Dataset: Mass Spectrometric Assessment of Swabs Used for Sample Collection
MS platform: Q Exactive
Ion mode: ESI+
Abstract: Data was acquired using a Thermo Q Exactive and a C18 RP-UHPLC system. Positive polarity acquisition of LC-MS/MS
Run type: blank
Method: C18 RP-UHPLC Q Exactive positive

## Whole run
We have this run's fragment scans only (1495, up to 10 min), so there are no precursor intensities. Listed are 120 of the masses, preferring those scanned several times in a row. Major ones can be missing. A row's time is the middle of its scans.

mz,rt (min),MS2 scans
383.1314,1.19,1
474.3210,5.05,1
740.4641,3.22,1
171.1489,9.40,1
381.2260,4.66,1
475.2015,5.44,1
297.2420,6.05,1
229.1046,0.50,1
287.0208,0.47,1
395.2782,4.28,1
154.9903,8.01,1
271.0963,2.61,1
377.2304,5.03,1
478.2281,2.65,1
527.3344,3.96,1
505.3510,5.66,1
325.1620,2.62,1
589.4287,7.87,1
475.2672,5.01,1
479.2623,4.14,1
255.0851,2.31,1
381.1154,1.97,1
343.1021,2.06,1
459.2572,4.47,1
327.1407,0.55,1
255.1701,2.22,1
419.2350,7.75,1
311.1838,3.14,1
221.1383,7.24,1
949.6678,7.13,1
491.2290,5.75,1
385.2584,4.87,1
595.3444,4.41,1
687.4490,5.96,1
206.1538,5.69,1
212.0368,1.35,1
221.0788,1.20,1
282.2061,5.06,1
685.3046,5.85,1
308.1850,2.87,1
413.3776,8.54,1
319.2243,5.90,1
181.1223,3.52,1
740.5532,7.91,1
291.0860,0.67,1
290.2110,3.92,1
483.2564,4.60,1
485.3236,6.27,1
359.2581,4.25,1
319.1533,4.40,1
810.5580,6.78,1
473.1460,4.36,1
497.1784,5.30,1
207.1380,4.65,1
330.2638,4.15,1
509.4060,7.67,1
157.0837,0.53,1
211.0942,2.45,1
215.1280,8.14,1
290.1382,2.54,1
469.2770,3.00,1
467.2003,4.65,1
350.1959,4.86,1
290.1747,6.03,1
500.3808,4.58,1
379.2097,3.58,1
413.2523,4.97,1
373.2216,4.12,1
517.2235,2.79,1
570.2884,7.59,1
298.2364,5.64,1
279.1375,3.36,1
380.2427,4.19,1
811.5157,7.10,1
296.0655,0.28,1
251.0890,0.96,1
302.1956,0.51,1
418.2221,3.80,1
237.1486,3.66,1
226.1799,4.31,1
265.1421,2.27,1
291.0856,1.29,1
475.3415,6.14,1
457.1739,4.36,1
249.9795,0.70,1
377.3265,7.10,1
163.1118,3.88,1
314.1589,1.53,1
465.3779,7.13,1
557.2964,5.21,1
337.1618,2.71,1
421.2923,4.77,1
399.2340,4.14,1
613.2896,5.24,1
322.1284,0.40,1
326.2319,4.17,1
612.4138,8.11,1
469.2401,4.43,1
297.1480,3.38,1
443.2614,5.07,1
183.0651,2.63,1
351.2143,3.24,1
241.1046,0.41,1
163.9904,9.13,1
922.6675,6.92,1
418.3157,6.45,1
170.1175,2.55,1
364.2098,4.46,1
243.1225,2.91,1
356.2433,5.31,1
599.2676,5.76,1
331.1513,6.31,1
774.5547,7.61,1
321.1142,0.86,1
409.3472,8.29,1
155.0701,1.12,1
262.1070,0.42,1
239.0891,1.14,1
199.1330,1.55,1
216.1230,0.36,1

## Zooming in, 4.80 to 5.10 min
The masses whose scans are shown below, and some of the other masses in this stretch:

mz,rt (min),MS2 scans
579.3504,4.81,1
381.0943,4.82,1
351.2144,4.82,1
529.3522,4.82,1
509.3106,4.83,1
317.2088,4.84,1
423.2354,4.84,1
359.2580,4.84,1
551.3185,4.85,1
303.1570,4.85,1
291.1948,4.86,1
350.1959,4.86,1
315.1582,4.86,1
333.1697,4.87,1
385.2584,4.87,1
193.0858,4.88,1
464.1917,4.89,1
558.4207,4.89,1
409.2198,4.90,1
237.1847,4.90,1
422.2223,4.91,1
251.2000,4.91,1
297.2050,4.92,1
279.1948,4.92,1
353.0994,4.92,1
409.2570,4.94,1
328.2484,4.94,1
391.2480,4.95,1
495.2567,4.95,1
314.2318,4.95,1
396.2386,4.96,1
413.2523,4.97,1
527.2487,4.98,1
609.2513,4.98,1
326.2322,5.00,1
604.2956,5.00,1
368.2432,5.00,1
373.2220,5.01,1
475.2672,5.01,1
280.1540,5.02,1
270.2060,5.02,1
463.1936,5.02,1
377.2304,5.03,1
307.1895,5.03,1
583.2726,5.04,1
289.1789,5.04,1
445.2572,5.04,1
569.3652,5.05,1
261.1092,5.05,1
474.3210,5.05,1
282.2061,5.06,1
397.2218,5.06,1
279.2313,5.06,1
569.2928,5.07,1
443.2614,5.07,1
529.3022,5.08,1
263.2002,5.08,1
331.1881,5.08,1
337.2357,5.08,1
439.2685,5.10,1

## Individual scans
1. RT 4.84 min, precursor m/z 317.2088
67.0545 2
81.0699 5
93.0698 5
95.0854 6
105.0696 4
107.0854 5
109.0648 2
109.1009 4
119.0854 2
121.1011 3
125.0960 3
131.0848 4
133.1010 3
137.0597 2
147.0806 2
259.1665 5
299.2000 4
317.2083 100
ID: C18H30NaO3+; most likely C18H30O3 as [M+Na]+. No structure assigned. Another ion of the same compound would help confirm this. (p = 0.73)

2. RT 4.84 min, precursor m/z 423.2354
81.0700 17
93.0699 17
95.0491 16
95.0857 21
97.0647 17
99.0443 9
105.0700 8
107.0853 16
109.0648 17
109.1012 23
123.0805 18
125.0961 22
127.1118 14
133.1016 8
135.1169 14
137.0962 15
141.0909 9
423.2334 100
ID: C21H36NaO7+; most likely C21H36O7 as [M+Na]+. No structure assigned. This scan alone may not settle the call. (p = 0.81)

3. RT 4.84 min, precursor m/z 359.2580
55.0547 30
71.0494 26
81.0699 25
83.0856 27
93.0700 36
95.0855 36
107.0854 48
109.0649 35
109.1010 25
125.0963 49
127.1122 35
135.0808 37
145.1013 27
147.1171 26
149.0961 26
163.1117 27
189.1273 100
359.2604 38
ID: Best ion formula, uncertain: C23H35O3+. (p = 0.78)

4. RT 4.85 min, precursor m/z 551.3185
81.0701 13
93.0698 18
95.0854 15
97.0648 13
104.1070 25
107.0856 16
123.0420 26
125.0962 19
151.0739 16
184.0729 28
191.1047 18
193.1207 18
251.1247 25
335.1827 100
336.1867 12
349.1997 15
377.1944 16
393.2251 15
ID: Fragment formulas: 335.1827 C17H28NaO5+, 251.1247 C12H20NaO4+, 193.1207 C10H18NaO2+, 123.0420 C5H8NaO2+. Best ion formula, uncertain: C28H48NaO9+. (p = 0.69)

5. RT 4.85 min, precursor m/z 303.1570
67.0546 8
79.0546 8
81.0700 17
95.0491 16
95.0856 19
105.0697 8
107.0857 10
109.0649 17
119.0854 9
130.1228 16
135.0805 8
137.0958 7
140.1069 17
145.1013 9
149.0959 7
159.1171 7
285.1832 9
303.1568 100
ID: Best ion formula, uncertain: C16H24NaO4+. (p = 0.61)

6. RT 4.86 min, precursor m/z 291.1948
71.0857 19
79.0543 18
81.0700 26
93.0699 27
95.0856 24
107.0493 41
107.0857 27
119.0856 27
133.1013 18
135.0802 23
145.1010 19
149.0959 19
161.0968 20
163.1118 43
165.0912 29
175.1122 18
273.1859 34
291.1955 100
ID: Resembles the [M+H]+ spectrum of FA 18:4 (m/z 277.2162); the precursor differs by +O -H2. Ion C18H27O3+, neutral C18H26O3. Treat the relationship as a lead only.

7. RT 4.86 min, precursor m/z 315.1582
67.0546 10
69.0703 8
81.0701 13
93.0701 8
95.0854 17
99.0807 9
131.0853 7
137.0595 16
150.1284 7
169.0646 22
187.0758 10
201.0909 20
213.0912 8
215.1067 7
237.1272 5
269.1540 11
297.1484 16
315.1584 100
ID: The ion is C19H23O4+. (p = 0.97)

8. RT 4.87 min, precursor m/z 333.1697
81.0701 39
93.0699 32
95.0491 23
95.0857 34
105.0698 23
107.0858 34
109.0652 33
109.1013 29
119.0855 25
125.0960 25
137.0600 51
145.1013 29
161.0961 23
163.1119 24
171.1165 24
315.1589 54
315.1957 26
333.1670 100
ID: Assigned ions: 315.1589 C19H23O4+, 137.0600 C8H9O2+, 109.0652 C7H9O+, 107.0858 C8H11+, 95.0857 C7H11+, 81.0701 C6H9+. Best ion formula, uncertain: C19H25O5+. (p = 0.80)

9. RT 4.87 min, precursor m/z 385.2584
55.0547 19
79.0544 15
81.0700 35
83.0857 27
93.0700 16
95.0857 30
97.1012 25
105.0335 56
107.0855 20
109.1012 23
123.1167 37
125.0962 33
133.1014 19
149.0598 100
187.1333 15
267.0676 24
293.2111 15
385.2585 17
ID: Fragments: 149.0598 C9H9O2+, 123.1167 C9H15+, 105.0335 C7H5O+. Best ion formula, uncertain: C21H37O6+. (p = 0.81)

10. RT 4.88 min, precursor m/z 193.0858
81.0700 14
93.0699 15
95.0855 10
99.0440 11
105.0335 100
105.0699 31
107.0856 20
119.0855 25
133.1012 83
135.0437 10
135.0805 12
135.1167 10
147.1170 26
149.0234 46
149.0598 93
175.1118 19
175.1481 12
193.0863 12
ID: The ion is C11H13O3+. (p = 0.99)

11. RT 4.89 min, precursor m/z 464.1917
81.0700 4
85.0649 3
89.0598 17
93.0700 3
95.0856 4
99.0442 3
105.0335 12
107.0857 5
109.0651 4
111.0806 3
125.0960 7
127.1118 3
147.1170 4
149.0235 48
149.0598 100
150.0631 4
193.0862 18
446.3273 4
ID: C23H30NO9+; most likely C23H26O9 as [M+NH4]+. No structure assigned. (p = 0.95). Class: Benzene and substituted derivatives.
Possible structures for C23H26O9 [M+NH4]+ (probability):
0.23 O=C(OCCOCCOC(=O)c1ccccc1C(=O)OCCOCCO)c1ccccc1 (in silico)
0.77 other

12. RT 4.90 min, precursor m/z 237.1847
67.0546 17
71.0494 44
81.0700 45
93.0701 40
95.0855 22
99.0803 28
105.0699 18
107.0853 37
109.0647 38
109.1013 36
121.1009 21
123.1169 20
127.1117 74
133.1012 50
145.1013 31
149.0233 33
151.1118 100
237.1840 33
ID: The ion is C15H25O2+. (p = 1.00)

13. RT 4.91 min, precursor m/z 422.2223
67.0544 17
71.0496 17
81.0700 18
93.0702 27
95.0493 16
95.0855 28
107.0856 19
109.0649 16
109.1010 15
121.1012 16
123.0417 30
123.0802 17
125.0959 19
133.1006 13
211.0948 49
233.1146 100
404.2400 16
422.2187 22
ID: Low-mass fragments fit 107.0856 C8H11+, 95.0855 C7H11+, 93.0702 C7H9+, 81.0700 C6H9+, 71.0496 C4H7O+. No confident formula. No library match.

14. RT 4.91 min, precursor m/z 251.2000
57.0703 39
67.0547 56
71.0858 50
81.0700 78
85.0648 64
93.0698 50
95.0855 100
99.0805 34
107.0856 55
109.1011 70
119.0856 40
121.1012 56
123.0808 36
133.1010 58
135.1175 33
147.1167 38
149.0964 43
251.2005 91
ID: Fragments: 109.1011 C8H13+, 95.0855 C7H11+, 85.0648 C5H9O+, 81.0700 C6H9+. The ion is C16H27O2+. (p = 1.00)

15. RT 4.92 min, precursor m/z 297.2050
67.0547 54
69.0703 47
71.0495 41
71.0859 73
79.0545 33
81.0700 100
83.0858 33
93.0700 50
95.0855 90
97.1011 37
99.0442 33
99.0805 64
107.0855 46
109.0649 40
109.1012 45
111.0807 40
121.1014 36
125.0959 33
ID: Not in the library, but it fragments like FA 18:3;O offset by +1.9793 = +O -CH2. Ion C17H29O4+, neutral C17H28O4. The formula is firmer than the structure.

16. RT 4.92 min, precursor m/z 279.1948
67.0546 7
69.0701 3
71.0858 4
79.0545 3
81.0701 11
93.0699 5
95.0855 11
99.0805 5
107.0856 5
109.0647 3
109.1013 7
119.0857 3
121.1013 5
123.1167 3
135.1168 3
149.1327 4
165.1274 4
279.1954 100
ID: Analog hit: FA 18:3;O | [M+H]+ | delta -16.0313 | -CH4. Ion C17H27O3+, neutral C17H26O3. Treat the relationship as a lead only.

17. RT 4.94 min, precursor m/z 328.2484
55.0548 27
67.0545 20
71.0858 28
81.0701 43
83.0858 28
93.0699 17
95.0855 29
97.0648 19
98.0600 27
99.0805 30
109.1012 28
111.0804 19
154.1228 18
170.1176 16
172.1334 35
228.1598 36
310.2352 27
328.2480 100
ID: C18H34NO4+; most likely C18H33NO4 as [M+H]+. No structure assigned. (p = 0.85).
Possible structures for C18H33NO4 [M+H]+ (probability):
0.15 10-nitrooleic acid, CCCCCCCCC(=CCCCCCCCC(=O)O)[N+](=O)[O-]
0.08 9-nitrooctadecenoic acid, CCCCCCCCC=C(CCCCCCCC(=O)O)[N+](=O)[O-]
0.77 other

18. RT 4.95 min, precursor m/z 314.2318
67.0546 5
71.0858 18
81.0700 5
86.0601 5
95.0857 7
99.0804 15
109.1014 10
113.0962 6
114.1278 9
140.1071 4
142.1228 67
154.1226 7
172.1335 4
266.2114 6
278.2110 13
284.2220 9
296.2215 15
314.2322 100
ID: The ion is C17H32NO4+. (p = 0.95)

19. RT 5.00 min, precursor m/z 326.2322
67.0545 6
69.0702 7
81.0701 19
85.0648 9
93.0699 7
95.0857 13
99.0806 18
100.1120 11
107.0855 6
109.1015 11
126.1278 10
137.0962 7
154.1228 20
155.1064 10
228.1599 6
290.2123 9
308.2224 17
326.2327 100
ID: The ion is C18H32NO4+. (p = 0.98)

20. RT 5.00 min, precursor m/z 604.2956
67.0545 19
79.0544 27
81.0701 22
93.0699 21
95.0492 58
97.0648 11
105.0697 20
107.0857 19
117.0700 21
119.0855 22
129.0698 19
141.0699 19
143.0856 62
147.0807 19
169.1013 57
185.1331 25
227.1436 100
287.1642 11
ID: Fragments: 227.1436 C16H19O+, 185.1331 C14H17+, 169.1013 C13H13+, 143.0856 C11H11+, 95.0492 C6H7O+, 79.0544 C6H7+. C28H46NO13+; most likely C28H42O13 as [M+NH4]+. No structure assigned. (p = 0.98)

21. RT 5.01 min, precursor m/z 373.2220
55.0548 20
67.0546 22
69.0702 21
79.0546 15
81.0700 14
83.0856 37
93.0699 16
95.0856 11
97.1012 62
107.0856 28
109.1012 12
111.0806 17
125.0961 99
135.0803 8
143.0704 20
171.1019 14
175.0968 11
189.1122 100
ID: Best ion formula, uncertain: C19H33O7+. Another ion of the same compound would help confirm this. (p = 0.87)

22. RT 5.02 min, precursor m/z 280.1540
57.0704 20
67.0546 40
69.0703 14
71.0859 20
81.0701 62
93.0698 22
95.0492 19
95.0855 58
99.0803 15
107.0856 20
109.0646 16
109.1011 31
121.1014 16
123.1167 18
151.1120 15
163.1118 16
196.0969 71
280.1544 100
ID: The ion is C15H22NO4+. (p = 0.96)

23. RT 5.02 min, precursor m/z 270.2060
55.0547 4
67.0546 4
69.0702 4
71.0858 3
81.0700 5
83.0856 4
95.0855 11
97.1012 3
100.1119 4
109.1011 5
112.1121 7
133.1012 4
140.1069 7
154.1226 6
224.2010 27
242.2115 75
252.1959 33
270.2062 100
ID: The ion is C15H28NO3+. (p = 0.99)

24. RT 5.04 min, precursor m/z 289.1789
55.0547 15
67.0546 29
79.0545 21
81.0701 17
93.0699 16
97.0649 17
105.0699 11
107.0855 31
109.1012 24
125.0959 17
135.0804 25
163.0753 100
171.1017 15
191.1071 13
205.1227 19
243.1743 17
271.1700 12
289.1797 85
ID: The ion is C18H25O3+. (p = 1.00)

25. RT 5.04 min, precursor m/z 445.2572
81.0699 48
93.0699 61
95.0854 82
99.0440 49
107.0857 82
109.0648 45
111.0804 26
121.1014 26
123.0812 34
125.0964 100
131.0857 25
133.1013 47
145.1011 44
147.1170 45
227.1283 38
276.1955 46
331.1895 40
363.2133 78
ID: Low-mass fragments fit 107.0857 C8H11+, 99.0440 C5H7O2+, 95.0854 C7H11+, 93.0699 C7H9+, 81.0699 C6H9+. No confident formula. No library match. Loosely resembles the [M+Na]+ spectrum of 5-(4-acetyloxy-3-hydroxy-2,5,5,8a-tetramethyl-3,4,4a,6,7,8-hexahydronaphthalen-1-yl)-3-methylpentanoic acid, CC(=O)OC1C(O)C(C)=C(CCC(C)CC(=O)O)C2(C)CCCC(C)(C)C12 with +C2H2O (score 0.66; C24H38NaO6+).

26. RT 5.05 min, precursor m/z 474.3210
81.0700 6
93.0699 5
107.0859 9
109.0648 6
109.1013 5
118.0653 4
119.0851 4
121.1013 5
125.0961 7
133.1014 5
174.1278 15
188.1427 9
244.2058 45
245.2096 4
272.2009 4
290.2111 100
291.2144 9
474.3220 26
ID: The ion is C28H44NO5+. (p = 0.98)

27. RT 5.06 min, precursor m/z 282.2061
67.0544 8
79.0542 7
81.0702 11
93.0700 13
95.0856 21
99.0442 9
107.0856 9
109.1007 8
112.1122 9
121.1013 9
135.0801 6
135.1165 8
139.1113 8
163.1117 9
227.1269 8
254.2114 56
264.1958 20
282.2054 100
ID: The ion is C16H28NO3+. (p = 0.98)

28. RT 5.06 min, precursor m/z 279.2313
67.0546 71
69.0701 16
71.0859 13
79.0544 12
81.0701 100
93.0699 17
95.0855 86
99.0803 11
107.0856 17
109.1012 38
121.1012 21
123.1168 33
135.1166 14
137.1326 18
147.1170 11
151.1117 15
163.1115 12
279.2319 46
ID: The ion is C18H31O2+. (p = 1.00) Class: Fatty Acyls.

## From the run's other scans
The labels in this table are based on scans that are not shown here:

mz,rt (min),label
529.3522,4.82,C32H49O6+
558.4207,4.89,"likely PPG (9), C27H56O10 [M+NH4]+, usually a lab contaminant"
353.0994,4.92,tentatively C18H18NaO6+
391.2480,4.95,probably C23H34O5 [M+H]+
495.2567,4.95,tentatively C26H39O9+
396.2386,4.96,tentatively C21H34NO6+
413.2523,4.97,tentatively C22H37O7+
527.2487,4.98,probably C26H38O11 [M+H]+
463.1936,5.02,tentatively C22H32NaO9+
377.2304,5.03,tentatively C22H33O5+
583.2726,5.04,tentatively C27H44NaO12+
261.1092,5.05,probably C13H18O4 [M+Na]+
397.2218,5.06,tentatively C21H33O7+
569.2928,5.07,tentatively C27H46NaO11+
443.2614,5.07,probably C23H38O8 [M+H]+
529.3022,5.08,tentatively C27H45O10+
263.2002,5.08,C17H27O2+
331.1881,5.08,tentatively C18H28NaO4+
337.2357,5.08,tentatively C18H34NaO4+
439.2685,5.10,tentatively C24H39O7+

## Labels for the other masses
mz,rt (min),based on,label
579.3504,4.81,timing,"probably [M+K]+ of the molecule that gives 558.4207 (likely PPG (9)), usually a lab contaminant"
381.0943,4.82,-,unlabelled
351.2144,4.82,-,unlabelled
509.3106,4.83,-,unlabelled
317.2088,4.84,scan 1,probably C18H30O3 [M+Na]+
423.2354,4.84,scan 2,probably C21H36O7 [M+Na]+
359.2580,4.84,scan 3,tentatively C23H35O3+
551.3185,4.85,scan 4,tentatively C28H48NaO9+
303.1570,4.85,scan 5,tentatively C16H24NaO4+
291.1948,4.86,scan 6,probably C18H26O3 [M+H]+
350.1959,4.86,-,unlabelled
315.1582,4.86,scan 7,C19H23O4+
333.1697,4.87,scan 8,tentatively C19H25O5+
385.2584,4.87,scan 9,tentatively C21H37O6+
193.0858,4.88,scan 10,C11H13O3+
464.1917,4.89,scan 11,probably C23H26O9 [M+NH4]+
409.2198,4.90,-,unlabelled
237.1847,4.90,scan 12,C15H25O2+
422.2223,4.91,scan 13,unlabelled
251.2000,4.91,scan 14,C16H27O2+
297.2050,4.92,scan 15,C17H29O4+
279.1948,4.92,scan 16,probably C17H26O3 [M+H]+
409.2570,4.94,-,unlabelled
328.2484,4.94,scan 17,probably C18H33NO4 [M+H]+
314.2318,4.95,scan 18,C17H32NO4+
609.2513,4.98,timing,probably [M+Na]+ of the molecule that gives 604.2956 (C28H42O13)
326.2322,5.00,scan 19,C18H32NO4+
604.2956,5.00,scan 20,probably C28H42O13 [M+NH4]+
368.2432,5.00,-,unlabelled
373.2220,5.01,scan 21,tentatively C19H33O7+
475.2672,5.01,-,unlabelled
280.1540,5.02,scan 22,C15H22NO4+
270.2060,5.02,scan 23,C15H28NO3+
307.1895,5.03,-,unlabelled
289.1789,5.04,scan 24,C18H25O3+
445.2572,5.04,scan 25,unlabelled
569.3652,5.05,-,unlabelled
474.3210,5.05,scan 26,C28H44NO5+
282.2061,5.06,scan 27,C16H28NO3+
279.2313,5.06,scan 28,C18H31O2+

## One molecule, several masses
- At 4.89 min, 2 masses probably come from one molecule, likely PPG (9) (C27H56O10), usually a lab contaminant: 558.4207 [M+NH4]+ and 579.3504 [M+K]+.
- At 5.00 min, 2 masses probably come from one molecule, C28H42O13: 604.2956 [M+NH4]+ and 609.2513 [M+Na]+.